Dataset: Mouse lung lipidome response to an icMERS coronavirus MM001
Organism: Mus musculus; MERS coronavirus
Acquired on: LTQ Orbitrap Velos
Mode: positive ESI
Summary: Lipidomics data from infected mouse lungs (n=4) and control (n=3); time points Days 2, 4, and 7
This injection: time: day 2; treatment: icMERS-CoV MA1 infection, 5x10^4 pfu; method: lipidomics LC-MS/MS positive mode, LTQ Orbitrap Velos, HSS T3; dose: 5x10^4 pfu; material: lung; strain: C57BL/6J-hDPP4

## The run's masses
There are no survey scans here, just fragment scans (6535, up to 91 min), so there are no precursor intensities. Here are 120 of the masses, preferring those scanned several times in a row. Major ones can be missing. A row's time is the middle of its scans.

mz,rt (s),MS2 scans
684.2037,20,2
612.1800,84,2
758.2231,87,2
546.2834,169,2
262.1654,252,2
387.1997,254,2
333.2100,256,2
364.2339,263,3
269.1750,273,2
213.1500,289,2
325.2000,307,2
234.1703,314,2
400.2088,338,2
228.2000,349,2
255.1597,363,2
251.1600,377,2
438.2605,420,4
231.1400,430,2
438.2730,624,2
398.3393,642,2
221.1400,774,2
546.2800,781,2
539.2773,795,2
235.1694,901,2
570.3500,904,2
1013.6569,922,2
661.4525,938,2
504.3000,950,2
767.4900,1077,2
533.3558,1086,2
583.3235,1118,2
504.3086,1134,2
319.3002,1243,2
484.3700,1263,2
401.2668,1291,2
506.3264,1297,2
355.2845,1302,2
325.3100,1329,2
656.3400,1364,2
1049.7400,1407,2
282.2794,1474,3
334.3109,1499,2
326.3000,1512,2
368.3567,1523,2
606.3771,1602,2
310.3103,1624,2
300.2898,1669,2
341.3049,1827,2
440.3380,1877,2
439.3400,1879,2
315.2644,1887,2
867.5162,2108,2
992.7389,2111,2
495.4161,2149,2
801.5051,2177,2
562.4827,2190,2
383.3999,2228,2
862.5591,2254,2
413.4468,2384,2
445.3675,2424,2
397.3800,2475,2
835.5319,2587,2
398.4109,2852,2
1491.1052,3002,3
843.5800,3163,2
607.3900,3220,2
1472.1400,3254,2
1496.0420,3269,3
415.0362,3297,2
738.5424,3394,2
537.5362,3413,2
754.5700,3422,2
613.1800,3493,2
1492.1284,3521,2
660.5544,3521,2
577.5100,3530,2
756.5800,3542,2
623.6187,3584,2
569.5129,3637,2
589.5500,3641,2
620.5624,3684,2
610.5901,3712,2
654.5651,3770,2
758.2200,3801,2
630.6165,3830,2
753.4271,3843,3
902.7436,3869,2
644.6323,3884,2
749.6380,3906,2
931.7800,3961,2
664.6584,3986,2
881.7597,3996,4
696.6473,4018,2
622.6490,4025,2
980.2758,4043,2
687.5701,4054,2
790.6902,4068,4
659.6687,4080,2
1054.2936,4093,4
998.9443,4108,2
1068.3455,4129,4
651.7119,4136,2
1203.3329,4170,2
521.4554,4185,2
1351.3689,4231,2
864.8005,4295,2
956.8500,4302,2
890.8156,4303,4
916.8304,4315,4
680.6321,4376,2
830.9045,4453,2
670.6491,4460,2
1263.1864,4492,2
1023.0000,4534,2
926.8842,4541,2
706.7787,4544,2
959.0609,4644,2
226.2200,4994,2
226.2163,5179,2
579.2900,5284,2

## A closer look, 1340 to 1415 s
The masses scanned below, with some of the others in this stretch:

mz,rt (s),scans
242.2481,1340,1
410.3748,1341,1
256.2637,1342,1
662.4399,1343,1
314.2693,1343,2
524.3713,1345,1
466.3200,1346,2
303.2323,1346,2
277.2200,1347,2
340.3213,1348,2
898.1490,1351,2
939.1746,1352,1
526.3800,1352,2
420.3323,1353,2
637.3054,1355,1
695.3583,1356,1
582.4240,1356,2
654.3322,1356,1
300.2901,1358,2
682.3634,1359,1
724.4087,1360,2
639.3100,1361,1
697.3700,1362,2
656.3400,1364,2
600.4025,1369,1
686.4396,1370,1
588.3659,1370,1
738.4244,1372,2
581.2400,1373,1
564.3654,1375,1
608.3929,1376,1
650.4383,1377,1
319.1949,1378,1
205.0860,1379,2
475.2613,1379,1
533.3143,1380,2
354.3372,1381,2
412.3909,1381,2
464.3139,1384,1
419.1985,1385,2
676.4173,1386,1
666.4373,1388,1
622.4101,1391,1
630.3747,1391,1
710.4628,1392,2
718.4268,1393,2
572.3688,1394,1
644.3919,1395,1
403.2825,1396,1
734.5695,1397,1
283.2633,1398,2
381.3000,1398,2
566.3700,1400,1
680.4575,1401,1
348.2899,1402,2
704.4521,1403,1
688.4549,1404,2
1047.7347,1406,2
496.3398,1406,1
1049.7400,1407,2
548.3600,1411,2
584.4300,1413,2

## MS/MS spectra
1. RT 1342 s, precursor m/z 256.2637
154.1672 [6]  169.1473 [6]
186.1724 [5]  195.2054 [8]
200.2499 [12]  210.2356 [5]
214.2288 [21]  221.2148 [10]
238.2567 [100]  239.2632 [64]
Best ion formula, uncertain: C16H34NO+.

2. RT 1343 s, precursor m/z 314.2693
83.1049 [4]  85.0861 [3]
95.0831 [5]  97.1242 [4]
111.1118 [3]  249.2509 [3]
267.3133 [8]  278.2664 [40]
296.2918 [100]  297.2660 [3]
Composition C18H36NO3+; not identified further. A better scan would help confirm this. Some main peaks are unassigned, so the spectrum may be mixed.

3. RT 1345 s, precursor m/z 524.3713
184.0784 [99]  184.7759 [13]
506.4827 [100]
Composition C26H55NO7P+; not identified further. Some main peaks are unassigned, so the spectrum may be mixed.

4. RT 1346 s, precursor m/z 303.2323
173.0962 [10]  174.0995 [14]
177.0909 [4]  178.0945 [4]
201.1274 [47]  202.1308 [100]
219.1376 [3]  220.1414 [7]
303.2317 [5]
Best ion formula, uncertain: C20H31O2+. Some main peaks are unassigned, so the spectrum may be mixed.

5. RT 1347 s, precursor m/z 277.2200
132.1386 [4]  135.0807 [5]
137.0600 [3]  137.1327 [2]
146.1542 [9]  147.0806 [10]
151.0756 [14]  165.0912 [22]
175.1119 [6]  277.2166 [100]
No confident match or formula.

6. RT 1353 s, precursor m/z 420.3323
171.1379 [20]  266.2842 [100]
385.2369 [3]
Best ion formula, uncertain: C22H46NO6+.
Peak assignments:
266.2842: C18H36N+
171.1379: C10H19O2+

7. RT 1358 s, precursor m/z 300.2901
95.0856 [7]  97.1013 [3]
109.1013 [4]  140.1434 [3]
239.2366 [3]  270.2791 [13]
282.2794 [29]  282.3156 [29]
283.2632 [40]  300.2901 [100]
Tentatively Palmitoylethanolamide, CCCCCCCCCCCCCCCC(=O)NCCO or a related isomer (C18H37NO2, [M+H]+). Likely class: Organonitrogen compounds.
Peak assignments:
300.2901: C18H38NO2+ (precursor)
283.2632: C18H35O2+
282.2794: C18H36NO+
270.2791: C17H36NO+
239.2366: C16H31O+
140.1434: C9H18N+
109.1013: C8H13+
97.1013: C7H13+
95.0856: C7H11+

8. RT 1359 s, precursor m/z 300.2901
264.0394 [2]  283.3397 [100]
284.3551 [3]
Composition C18H38NO2+; not identified further. Some main peaks are unassigned, so the spectrum may be mixed.

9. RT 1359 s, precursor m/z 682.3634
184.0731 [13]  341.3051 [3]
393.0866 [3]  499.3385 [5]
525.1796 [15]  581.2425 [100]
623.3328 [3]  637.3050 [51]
Mass differences fit C2H7N to 637.3050. Formula candidates: C31H56NO15+ 0.26.

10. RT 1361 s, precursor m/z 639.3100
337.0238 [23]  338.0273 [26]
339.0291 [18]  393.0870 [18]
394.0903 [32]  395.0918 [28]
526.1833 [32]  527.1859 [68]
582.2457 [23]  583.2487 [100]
Mass differences fit C4H8 to 583.2487.

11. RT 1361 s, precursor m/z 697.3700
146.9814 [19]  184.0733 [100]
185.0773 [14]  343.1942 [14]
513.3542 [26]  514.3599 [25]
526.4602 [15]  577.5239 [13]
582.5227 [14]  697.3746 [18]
Not annotated.

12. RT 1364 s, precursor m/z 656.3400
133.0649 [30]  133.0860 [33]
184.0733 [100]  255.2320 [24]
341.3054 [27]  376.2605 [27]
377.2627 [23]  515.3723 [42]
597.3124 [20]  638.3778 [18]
No annotation.

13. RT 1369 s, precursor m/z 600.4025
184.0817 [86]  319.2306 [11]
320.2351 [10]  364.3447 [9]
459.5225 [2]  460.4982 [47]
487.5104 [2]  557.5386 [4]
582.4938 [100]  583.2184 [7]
Best ion formula, uncertain: C32H59NO7P+. Another ion of the same compound would help confirm this. Some main peaks are unassigned, so the spectrum may be mixed.

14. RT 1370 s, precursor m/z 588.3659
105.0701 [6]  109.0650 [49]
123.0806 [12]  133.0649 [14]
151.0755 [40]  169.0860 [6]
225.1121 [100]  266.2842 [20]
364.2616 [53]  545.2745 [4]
By mass alone: 105.0701 C8H9+. Formula candidates: C30H55NO8P+ 0.23.

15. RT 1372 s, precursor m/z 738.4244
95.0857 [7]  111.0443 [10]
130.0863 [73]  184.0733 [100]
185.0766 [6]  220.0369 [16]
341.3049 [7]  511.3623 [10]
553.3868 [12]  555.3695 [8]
By mass alone: 95.0857 C7H11+.

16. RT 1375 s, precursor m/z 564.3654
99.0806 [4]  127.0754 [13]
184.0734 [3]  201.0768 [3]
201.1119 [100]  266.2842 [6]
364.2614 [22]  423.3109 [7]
Probably PE 23:1, C28H54NO8P, as [M+H]+.
Peak assignments:
423.3109: C25H43O5+
364.2614: C18H39NO4P+
266.2842: C18H36N+
201.1119: C10H17O4+
127.0754: C7H11O2+

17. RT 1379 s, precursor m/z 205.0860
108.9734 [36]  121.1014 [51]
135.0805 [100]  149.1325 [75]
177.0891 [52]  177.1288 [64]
Best ion formula, uncertain: C12H13O3+. The call may need more than this one scan.

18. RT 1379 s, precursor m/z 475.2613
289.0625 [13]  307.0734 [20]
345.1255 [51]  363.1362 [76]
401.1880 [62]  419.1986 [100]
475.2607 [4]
Mass differences fit C4H8 to 419.1986. Formula candidates: C26H39N2O4S+ 0.27; C27H40O5P+ 0.23; C29H35N2O4+ 0.11.

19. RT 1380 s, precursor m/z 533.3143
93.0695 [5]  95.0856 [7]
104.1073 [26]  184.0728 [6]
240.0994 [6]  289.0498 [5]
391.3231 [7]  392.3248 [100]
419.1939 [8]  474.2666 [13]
By mass alone: 104.1073 C5H14NO+, 95.0856 C7H11+. Commonly read as 104.1073 (choline), though other structures fit.

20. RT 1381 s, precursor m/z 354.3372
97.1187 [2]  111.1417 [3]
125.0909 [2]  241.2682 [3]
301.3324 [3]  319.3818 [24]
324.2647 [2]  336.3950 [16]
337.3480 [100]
Composition C22H44NO2+; not identified further. A better scan would help confirm this. Some main peaks are unassigned, so the spectrum may be mixed.

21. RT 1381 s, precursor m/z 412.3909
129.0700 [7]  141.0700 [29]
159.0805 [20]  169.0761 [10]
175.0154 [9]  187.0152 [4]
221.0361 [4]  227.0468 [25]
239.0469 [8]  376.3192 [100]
By mass alone: 141.0700 C11H9+, 129.0700 C10H9+.

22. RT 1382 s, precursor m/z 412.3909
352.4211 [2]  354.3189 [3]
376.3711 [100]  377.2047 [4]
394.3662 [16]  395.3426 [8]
Mass differences fit 2 H2O to 376.3711. Formula candidates: C24H50N3O2+ 0.09.

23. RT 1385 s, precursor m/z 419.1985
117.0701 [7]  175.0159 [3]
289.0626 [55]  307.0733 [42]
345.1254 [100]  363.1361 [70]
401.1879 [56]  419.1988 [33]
Best ion formula, uncertain: C23H32O5P+.
Peak assignments:
419.1988: C23H32O5P+ (precursor)
401.1879: C23H30O4P+
363.1361: C19H24O5P+
345.1254: C19H22O4P+
307.0733: C15H16O5P+
289.0626: C15H14O4P+
117.0701: C9H9+

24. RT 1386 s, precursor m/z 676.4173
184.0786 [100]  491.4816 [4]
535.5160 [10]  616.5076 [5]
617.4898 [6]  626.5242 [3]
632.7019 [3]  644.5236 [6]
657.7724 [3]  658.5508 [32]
Best ion formula, uncertain: C34H63NO10P+. Some main peaks are unassigned, so the spectrum may be mixed.

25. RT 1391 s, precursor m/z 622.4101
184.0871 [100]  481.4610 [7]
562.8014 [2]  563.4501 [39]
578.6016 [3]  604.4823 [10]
Best ion formula, uncertain: C31H61NO9P+. Another ion of the same compound would help confirm this.

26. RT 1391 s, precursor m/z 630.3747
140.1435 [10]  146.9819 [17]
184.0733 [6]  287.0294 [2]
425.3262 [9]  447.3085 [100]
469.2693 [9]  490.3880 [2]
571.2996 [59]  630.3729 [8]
Mass differences fit C3H9N to 571.2996. By mass alone: 140.1435 C9H18N+.

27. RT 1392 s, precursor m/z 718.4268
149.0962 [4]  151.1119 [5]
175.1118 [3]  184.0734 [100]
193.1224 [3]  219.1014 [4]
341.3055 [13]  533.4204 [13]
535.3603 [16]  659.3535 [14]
Mass differences fit C3H9N to 659.3535. Formula candidates: C36H65NO11P+ 0.27.

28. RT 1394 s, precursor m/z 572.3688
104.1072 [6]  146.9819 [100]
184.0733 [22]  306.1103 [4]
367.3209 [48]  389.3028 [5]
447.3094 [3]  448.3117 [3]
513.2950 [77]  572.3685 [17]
Likely formula C28H56NO7P ([M+Na]+, ion C28H56NNaO7P+). Likely class: Glycerophospholipids.
Peak assignments:
572.3685: C28H56NNaO7P+ (precursor)
513.2950: C25H47NaO7P+
146.9819: C2H5NaO4P+
104.1072: C5H14NO+

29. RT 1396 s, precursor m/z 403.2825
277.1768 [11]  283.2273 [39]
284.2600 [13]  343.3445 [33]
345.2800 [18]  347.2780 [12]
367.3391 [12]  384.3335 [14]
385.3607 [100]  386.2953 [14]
Composition C23H40NaO4+; not identified further. Another ion of the same compound would help confirm this.

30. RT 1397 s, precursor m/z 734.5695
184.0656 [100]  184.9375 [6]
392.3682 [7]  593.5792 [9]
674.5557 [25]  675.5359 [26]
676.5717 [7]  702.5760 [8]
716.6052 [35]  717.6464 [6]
Best ion formula, uncertain: C40H81NO8P+. Likely class: Glycerophospholipids.
Peak assignments:
675.5359: C38H76O7P+

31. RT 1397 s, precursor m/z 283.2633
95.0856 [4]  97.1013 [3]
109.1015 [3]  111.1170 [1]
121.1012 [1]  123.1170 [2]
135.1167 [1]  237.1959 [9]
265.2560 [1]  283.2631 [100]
Likely formula C18H34O2 ([M+H]+, ion C18H35O2+).
Peak assignments:
283.2631: C18H35O2+ (precursor)
135.1167: C10H15+
123.1170: C9H15+
121.1012: C9H13+
111.1170: C8H15+
109.1015: C8H13+
97.1013: C7H13+
95.0856: C7H11+

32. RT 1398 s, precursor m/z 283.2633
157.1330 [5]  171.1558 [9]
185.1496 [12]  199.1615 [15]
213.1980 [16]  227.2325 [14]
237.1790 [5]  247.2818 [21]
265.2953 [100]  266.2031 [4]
Best ion formula, uncertain: C18H35O2+. Some main peaks are unassigned, so the spectrum may be mixed.

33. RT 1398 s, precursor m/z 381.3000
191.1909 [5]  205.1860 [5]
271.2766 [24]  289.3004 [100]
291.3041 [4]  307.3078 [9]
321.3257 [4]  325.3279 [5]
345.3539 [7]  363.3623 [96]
Composition C23H41O4+; not identified further. A better scan would help confirm this. Some main peaks are unassigned, so the spectrum may be mixed.

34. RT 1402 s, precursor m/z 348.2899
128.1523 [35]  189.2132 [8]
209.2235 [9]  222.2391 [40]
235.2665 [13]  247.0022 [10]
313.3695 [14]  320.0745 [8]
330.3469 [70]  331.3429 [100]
Best ion formula, uncertain: C22H38NO2+. Some main peaks are unassigned, so the spectrum may be mixed.

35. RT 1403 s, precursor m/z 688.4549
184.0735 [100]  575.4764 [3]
Probably PS O-30:3, C36H66NO9P, as [M+H]+.
Peak assignments:
184.0735: C5H15NO4P+

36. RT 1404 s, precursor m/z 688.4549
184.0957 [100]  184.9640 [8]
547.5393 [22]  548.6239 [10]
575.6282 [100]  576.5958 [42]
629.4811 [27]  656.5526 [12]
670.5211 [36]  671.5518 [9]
Best ion formula, uncertain: C36H67NO9P+. A better scan would help confirm this.

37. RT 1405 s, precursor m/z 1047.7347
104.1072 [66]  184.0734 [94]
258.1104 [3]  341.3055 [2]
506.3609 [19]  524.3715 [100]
Composition C52H109N2O14P2+; not identified further. Likely class: Glycerophospholipids.
Peak assignments:
184.0734: C5H15NO4P+
104.1072: C5H14NO+

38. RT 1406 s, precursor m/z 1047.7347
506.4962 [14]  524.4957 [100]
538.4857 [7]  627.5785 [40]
Composition C52H109N2O14P2+; not identified further. A better scan would help confirm this. Some main peaks are unassigned, so the spectrum may be mixed.

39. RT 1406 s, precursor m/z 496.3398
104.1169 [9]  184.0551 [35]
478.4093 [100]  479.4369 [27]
Best ion formula, uncertain: C24H51NO7P+. A better scan would help confirm this. Some main peaks are unassigned, so the spectrum may be mixed.

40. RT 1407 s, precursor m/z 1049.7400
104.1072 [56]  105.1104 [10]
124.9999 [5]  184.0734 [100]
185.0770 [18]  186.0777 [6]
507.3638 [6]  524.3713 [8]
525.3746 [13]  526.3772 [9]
Composition C52H109N2O14P2+; not identified further. What was isolated is the M+2 isotope of that ion.

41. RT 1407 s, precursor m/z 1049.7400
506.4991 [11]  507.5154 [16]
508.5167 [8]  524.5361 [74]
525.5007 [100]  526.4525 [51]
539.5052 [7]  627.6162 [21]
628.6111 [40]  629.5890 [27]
Composition C52H109N2O14P2+; not identified further. What was isolated is the M+2 isotope of that ion.

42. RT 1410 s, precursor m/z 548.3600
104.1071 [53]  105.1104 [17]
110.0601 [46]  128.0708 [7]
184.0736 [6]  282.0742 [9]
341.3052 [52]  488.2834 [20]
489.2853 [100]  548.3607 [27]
Mass differences fit C3H9N to 489.2853. By mass alone: 104.1071 C5H14NO+. Commonly read as 104.1071 (choline), though other structures fit. Formula candidates: C28H54NO7S+ 0.11.

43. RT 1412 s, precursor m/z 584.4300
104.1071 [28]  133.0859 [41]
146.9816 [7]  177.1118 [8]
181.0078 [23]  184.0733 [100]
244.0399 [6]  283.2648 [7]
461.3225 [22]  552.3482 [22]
By mass alone: 104.1071 C5H14NO+. Commonly read as 104.1071 (choline), though other structures fit.

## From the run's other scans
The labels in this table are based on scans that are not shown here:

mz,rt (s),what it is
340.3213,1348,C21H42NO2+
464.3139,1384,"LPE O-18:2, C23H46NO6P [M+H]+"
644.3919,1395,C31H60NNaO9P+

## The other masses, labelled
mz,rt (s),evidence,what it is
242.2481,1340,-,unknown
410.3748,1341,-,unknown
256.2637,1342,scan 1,tentatively C16H34NO+
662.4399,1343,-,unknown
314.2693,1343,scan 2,probably C18H36NO3+ (the spectrum may be mixed)
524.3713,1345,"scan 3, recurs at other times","probably C26H55NO7P+ (the spectrum may be mixed) (perhaps background, or a peak's tail)"
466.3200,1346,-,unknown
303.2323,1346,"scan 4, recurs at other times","tentatively C20H31O2+ (the spectrum may be mixed) (perhaps background, or a peak's tail)"
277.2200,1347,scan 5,unknown
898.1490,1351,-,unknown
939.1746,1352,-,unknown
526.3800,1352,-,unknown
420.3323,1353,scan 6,tentatively C22H46NO6+
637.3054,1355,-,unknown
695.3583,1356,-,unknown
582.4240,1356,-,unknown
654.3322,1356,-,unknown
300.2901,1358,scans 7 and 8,"tentatively Palmitoylethanolamide or an isomer, C18H37NO2 [M+H]+"
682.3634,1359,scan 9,unknown
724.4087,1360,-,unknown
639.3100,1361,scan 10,unknown
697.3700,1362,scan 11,unknown
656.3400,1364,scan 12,unknown
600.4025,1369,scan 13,tentatively C32H59NO7P+ (the spectrum may be mixed)
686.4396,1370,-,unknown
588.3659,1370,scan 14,unknown
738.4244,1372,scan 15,unknown
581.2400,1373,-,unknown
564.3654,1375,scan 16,"likely PE 23:1, C28H54NO8P [M+H]+"
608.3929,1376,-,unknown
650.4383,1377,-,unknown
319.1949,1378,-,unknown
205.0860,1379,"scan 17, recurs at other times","tentatively C12H13O3+ (perhaps background, or a peak's tail)"
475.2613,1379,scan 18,unknown
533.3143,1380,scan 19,unknown
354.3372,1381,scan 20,probably C22H44NO2+ (the spectrum may be mixed)
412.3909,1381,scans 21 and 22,unknown
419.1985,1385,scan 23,tentatively C23H32O5P+
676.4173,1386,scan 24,tentatively C34H63NO10P+ (the spectrum may be mixed)
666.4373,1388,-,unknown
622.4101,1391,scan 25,tentatively C31H61NO9P+
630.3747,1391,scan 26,unknown
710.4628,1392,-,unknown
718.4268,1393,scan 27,unknown
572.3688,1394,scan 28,probably C28H56NO7P [M+Na]+
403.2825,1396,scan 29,probably C23H40NaO4+
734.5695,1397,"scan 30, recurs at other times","tentatively C40H81NO8P+ (perhaps background, or a peak's tail)"
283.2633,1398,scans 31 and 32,probably C18H34O2 [M+H]+
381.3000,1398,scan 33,probably C23H41O4+ (the spectrum may be mixed)
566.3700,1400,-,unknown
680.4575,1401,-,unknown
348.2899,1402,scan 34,tentatively C22H38NO2+ (the spectrum may be mixed)
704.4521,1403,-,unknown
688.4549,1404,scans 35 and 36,"likely PS O-30:3, C36H66NO9P [M+H]+"
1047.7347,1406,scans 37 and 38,C52H109N2O14P2+
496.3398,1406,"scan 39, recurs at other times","tentatively C24H51NO7P+ (the spectrum may be mixed) (perhaps background, or a peak's tail)"
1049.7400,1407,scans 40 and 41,perhaps an isotope peak of C52H109N2O14P2+
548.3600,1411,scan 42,unknown
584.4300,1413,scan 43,unknown